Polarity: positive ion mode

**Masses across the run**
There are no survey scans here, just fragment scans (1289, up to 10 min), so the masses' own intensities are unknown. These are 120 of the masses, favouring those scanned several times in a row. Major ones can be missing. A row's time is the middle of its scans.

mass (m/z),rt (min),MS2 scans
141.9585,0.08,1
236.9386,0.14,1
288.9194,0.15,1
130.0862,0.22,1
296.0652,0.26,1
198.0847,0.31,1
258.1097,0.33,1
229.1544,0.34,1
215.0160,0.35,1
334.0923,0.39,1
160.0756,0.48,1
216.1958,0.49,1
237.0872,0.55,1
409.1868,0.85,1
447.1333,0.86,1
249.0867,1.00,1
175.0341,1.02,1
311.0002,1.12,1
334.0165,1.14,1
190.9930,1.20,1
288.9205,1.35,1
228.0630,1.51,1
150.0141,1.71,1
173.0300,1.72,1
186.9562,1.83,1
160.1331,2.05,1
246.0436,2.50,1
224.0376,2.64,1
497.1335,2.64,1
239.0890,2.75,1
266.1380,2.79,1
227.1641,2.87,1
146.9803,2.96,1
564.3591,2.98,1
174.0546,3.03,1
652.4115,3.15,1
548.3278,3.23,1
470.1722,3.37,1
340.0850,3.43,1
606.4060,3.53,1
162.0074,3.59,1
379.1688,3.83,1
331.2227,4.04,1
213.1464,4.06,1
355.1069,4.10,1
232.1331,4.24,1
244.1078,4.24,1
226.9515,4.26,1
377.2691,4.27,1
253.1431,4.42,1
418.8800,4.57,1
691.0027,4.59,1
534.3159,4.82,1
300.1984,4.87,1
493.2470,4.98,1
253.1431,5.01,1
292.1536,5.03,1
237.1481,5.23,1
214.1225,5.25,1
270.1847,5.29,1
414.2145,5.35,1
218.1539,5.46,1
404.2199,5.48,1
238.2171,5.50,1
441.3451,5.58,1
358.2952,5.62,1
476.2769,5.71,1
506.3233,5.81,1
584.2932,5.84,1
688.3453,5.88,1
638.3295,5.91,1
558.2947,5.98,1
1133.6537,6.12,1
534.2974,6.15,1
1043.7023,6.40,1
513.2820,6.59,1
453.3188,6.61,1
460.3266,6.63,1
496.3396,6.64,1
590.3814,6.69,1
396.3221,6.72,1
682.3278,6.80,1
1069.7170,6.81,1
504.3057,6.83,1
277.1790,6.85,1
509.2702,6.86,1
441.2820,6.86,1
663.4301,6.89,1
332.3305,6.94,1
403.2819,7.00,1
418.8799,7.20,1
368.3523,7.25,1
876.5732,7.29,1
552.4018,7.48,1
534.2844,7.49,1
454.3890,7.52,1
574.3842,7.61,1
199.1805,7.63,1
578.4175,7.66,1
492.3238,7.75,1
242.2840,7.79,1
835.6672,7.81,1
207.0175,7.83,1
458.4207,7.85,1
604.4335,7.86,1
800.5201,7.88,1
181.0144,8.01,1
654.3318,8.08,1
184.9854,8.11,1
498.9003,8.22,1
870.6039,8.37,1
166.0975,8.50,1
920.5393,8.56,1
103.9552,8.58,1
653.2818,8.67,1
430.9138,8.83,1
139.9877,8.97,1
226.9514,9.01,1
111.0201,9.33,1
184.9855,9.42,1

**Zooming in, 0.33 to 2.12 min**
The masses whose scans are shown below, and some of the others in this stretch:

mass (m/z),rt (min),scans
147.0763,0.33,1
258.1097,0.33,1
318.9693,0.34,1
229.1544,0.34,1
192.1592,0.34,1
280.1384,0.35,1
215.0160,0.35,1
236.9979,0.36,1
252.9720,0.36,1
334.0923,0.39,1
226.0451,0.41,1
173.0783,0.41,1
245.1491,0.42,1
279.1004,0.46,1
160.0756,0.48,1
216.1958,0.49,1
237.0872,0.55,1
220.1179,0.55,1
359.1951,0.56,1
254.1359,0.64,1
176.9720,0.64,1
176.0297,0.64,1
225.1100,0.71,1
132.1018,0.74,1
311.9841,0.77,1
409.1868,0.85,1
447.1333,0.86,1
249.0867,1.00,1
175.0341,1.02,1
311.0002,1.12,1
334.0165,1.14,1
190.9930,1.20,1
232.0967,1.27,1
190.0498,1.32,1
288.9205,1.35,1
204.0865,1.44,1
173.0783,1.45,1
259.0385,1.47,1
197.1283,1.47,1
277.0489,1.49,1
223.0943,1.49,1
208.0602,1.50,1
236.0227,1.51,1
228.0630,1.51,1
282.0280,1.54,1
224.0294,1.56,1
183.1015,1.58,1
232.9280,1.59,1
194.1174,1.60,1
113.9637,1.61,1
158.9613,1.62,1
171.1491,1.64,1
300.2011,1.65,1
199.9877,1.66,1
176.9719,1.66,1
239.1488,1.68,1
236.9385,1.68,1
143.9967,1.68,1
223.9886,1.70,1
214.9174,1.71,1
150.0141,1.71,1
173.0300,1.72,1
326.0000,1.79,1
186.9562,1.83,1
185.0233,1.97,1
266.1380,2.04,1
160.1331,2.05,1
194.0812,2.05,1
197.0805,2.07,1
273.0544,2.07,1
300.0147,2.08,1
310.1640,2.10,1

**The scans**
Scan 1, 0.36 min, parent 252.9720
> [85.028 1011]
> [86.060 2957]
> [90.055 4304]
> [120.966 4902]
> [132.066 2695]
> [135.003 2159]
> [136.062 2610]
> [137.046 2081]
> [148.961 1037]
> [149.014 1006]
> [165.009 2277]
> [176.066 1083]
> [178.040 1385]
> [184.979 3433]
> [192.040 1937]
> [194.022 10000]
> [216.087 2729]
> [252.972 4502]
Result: Tentative composition C6H7KNaO7+. Another ion of the same compound would help confirm this. Some main peaks are unassigned, so the spectrum may be mixed.

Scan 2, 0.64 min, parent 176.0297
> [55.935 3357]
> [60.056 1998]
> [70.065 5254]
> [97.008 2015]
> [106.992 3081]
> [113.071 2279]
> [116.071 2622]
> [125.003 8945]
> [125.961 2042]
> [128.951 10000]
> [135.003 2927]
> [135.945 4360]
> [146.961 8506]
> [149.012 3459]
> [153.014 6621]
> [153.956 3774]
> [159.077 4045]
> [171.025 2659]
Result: No formula scored well. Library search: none.

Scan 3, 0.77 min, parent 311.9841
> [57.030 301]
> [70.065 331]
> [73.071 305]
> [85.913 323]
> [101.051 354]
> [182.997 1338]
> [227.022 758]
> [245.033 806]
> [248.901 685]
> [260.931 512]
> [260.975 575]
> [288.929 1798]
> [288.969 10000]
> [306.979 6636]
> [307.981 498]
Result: Reads as inorganic or metal-containing ion. Confidence 0.80.

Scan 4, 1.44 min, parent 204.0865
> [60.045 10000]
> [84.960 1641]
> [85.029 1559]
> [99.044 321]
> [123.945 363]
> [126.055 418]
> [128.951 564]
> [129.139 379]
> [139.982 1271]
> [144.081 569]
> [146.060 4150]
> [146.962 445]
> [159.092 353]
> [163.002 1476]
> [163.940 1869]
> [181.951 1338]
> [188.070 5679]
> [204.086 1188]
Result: The ion is C8H14NO5+. A better scan would help confirm this. Some main peaks are unassigned, so the spectrum may be mixed.

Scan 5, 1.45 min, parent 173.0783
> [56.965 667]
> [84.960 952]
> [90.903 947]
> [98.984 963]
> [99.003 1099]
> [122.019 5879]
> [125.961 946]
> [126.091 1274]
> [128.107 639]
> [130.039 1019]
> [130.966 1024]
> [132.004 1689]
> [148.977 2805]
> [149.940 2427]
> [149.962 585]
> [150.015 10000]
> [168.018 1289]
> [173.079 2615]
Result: Tentative composition C6H14NaO4+. Another ion of the same compound would help confirm this. Some main peaks are unassigned, so the spectrum may be mixed.

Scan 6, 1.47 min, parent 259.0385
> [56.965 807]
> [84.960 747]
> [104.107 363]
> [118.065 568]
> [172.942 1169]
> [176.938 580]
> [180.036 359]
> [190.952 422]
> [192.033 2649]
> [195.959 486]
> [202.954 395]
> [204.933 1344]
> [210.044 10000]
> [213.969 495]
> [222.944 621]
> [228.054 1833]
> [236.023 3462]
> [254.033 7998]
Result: Reads as metal adduct ion. Confidence 0.66.

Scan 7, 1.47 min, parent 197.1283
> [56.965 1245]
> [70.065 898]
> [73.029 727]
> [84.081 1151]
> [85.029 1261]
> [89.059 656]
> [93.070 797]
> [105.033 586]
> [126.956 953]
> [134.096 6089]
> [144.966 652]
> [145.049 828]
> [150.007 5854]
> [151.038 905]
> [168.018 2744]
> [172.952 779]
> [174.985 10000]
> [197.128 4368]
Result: Tentative composition C10H17N2O2+. Some main peaks are unassigned, so the spectrum may be mixed.

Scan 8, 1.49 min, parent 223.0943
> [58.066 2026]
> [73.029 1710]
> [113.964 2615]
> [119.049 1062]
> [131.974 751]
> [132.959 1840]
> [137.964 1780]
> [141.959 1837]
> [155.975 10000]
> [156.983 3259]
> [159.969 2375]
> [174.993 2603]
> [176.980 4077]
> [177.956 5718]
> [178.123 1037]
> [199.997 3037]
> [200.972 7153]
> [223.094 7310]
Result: Tentative composition C10H16NaO4+. The call may need more than this one scan. Some main peaks are unassigned, so the spectrum may be mixed.

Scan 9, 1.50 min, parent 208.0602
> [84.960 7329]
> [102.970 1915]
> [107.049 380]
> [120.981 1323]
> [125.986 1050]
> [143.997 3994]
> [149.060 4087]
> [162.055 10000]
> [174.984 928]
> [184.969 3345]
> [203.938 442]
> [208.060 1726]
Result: Reads as calcium adduct ion (CaC4H14N3O4+). Confidence 0.60.

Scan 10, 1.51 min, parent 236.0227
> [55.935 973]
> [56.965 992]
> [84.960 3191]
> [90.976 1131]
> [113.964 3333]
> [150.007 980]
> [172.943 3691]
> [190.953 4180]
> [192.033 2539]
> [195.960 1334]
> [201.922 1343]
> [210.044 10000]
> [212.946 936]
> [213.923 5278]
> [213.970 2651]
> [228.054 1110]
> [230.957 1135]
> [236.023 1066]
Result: Reads as inorganic or metal-containing ion. Confidence 0.80.

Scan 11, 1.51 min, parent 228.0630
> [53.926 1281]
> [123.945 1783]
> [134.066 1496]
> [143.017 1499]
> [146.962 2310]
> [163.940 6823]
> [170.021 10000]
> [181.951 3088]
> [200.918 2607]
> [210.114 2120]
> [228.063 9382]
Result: Reads as inorganic or metal-containing ion. A better scan would help confirm this. Confidence 0.78.

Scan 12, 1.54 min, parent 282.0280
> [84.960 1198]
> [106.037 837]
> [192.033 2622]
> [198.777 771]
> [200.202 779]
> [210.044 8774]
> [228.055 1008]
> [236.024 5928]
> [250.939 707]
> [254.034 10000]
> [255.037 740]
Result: Reads as calcium adduct ion (CaC10H12NO6+). Confidence 0.67.

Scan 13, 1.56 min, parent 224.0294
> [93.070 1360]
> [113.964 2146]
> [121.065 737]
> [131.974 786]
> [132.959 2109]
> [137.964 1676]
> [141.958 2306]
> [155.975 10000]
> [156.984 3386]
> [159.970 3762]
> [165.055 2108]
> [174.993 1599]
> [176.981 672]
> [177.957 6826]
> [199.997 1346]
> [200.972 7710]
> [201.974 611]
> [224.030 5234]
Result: Reads as inorganic or metal-containing ion. Confidence 0.80.

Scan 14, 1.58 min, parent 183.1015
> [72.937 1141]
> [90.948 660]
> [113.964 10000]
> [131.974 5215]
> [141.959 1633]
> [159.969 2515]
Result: Reads as inorganic or metal-containing ion. Confidence 0.80.

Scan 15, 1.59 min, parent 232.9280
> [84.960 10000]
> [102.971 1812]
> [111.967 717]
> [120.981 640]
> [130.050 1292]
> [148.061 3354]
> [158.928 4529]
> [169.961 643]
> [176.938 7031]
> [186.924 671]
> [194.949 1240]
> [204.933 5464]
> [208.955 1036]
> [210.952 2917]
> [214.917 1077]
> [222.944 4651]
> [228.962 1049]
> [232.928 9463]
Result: Reads as inorganic or metal-containing ion. Confidence 0.80.

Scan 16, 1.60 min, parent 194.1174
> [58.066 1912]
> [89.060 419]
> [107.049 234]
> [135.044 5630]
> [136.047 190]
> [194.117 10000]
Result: [M]+ of C11H16NO2; best candidate, uncertain: (4-carboxyphenyl)methyl-trimethylazanium, C[N+](C)(C)Cc1ccc(C(=O)O)cc1. Confidence 0.58.
Chance of each structure for C11H16NO2 [M]+: (4-carboxyphenyl)methyl-trimethylazanium, C[N+](C)(C)Cc1ccc(C(=O)O)cc1, p=58%; (3-carboxyphenyl)methyl-trimethylazanium, C[N+](C)(C)Cc1cccc(C(=O)O)c1, p=6%; none of these, p=36%
Fragment ions: 58.066: C3H8N+ loss of C8H8O2; 107.049: C7H7O+ loss of C4H9NO; 135.044: C8H7O2+ loss of C3H9N; 194.117: C11H16NO2+ (precursor)

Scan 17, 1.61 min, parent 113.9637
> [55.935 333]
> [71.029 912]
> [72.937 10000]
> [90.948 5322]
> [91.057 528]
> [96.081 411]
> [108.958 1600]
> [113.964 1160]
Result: Reads as iron adduct ion (FeC2H4NO+). Confidence 0.97.

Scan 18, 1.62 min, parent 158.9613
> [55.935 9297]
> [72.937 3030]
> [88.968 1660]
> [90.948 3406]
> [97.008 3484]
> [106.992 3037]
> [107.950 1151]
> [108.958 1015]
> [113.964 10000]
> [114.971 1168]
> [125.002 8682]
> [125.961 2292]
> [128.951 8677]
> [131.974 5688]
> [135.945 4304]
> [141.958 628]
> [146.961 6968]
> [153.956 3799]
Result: Reads as salt cluster ion. Confidence 0.80.

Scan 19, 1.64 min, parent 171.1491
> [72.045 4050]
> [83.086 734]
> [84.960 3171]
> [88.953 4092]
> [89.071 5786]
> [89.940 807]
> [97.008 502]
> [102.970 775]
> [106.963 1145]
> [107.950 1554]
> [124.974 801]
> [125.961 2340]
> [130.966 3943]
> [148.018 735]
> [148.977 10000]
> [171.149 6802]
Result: Tentative composition C9H19N2O+. Some main peaks are unassigned, so the spectrum may be mixed.

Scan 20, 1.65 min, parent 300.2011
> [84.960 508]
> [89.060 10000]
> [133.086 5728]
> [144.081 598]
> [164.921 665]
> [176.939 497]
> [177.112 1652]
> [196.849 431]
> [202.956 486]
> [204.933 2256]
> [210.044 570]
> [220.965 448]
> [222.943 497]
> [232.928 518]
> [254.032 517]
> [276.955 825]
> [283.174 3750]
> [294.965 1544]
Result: [M+NH4]+ of C12H26O7, probably Hexaethylene glycol, OCCOCCOCCOCCOCCOCCO. Confidence 0.79.
Chance of each structure for C12H26O7 [M+NH4]+: Hexaethylene glycol, OCCOCCOCCOCCOCCOCCO, p=79%; none of these, p=21%
Fragment ions: 89.060: C4H9O2+ (piece *CCOCCO); 133.086: C6H13O3+ (piece *CCOCCOCCO)

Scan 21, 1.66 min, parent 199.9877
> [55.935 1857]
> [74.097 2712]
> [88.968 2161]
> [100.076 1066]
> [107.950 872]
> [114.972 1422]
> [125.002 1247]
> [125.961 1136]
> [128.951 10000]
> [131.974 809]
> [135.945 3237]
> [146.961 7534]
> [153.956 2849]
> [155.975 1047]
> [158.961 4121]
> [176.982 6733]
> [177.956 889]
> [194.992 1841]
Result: Reads as inorganic or metal-containing ion. Confidence 0.80.

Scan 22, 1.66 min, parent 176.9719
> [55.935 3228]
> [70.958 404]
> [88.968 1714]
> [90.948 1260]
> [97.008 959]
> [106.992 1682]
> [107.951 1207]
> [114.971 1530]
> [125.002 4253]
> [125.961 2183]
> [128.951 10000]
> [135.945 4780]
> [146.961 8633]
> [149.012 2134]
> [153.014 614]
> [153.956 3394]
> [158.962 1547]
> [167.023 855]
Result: Reads as inorganic or metal-containing ion. Confidence 0.80.

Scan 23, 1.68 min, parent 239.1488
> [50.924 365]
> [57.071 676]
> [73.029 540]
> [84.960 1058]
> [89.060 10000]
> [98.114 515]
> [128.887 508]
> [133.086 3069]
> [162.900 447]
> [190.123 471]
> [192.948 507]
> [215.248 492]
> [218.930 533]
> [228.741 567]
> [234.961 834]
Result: [M+H]+ of C10H22O6; best candidate, uncertain: pentaethylene glycol, OCCOCCOCCOCCOCCO. Confidence 0.70.
Chance of each structure for C10H22O6 [M+H]+: pentaethylene glycol, OCCOCCOCCOCCOCCO, p=70%; none of these, p=30%
Fragment ions: 57.071: C4H9+ loss of C6H14O6; 73.029: C3H5O2+; 89.060: C4H9O2+ loss of C6H14O4; 133.086: C6H13O3+ loss of C4H10O3

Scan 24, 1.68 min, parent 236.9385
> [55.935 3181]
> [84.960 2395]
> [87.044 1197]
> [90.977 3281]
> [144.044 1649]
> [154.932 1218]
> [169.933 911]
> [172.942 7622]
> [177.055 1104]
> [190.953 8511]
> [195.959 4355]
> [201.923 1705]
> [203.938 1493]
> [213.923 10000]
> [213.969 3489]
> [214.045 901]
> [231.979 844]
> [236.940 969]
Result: Reads as inorganic or metal-containing ion. Confidence 0.80.

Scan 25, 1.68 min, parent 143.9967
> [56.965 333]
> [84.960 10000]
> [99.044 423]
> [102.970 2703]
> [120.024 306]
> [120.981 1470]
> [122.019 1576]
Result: Reads as inorganic or metal-containing ion. Confidence 0.80.

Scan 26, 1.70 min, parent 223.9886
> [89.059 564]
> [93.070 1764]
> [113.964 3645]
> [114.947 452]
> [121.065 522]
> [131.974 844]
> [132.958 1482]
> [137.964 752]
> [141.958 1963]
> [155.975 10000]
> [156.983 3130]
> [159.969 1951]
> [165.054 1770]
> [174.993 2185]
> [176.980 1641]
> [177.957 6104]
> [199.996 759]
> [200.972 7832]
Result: Reads as inorganic or metal-containing ion. Confidence 0.80.

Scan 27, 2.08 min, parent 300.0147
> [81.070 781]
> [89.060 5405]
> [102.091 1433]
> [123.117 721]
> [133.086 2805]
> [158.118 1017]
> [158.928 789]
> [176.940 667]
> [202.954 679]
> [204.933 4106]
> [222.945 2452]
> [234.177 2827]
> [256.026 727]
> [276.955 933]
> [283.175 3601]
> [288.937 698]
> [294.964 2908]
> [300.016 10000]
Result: Neutral losses: CO2 to 256.026. Low-mass fragments fit 89.060 C4H9O2+, 81.070 C6H9+. No formula scored well. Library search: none.

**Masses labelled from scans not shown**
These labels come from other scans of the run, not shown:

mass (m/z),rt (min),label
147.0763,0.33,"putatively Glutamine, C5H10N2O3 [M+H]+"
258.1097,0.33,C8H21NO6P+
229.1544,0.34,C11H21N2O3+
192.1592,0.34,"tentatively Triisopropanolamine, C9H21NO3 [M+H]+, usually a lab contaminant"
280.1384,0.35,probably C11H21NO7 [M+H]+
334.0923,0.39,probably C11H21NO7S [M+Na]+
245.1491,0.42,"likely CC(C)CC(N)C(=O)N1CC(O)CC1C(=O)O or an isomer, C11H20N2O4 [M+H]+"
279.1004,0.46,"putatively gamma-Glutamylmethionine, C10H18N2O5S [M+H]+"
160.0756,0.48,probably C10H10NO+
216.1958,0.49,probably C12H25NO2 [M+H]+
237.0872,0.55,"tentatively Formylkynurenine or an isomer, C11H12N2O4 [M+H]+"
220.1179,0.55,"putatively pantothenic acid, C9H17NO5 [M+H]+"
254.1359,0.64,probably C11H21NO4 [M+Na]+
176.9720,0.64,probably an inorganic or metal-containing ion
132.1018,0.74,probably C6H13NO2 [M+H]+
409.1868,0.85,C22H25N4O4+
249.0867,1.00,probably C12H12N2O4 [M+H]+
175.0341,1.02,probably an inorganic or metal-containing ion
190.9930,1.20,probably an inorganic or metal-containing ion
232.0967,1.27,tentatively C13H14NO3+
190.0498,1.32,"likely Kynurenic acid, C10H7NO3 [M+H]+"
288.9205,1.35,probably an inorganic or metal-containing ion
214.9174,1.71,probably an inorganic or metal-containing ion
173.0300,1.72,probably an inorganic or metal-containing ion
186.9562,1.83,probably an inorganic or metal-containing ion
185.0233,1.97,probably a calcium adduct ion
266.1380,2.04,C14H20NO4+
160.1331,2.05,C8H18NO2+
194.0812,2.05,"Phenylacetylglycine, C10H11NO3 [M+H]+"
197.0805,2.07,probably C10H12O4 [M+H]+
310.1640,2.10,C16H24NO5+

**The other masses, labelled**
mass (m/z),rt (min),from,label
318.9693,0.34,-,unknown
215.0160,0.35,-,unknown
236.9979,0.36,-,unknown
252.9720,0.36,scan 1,tentatively C6H7KNaO7+ (the spectrum may be mixed)
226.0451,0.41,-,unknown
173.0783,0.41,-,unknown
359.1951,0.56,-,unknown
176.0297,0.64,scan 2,unknown
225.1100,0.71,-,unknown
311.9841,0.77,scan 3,probably an inorganic or metal-containing ion
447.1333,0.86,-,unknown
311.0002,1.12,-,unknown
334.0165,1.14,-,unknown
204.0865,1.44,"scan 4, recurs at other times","probably C8H14NO5+ (the spectrum may be mixed) (perhaps background, or a peak's tail)"
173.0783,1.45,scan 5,tentatively C6H14NaO4+ (the spectrum may be mixed)
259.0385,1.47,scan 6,probably a metal adduct ion
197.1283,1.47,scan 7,tentatively C10H17N2O2+ (the spectrum may be mixed)
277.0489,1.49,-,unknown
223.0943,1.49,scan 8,tentatively C10H16NaO4+ (the spectrum may be mixed)
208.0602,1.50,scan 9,probably a calcium adduct ion
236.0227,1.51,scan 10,probably an inorganic or metal-containing ion
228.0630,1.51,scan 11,probably an inorganic or metal-containing ion
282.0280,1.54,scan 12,probably a calcium adduct ion
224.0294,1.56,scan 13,probably an inorganic or metal-containing ion
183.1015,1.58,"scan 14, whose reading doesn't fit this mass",unknown
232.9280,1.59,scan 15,probably an inorganic or metal-containing ion
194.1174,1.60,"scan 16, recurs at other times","tentatively (4-carboxyphenyl)methyl-trimethylazanium, C11H16NO2 [M]+, usually a lab contaminant (perhaps background, or a peak's tail)"
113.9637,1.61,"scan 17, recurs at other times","probably an iron adduct ion (perhaps background, or a peak's tail)"
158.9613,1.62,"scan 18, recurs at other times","probably a salt cluster ion (perhaps background, or a peak's tail)"
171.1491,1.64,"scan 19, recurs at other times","tentatively C9H19N2O+ (the spectrum may be mixed) (perhaps background, or a peak's tail)"
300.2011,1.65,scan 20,"likely Hexaethylene glycol, C12H26O7 [M+NH4]+, usually a lab contaminant"
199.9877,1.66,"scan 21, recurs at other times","probably an inorganic or metal-containing ion (perhaps background, or a peak's tail)"
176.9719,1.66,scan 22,probably an inorganic or metal-containing ion
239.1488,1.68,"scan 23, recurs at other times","tentatively pentaethylene glycol, C10H22O6 [M+H]+, usually a lab contaminant (perhaps background, or a peak's tail)"
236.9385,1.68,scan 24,probably an inorganic or metal-containing ion
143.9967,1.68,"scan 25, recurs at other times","probably an inorganic or metal-containing ion (perhaps background, or a peak's tail)"
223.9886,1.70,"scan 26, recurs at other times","probably an inorganic or metal-containing ion (perhaps background, or a peak's tail)"
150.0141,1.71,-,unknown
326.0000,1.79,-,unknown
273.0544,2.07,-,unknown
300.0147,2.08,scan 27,unknown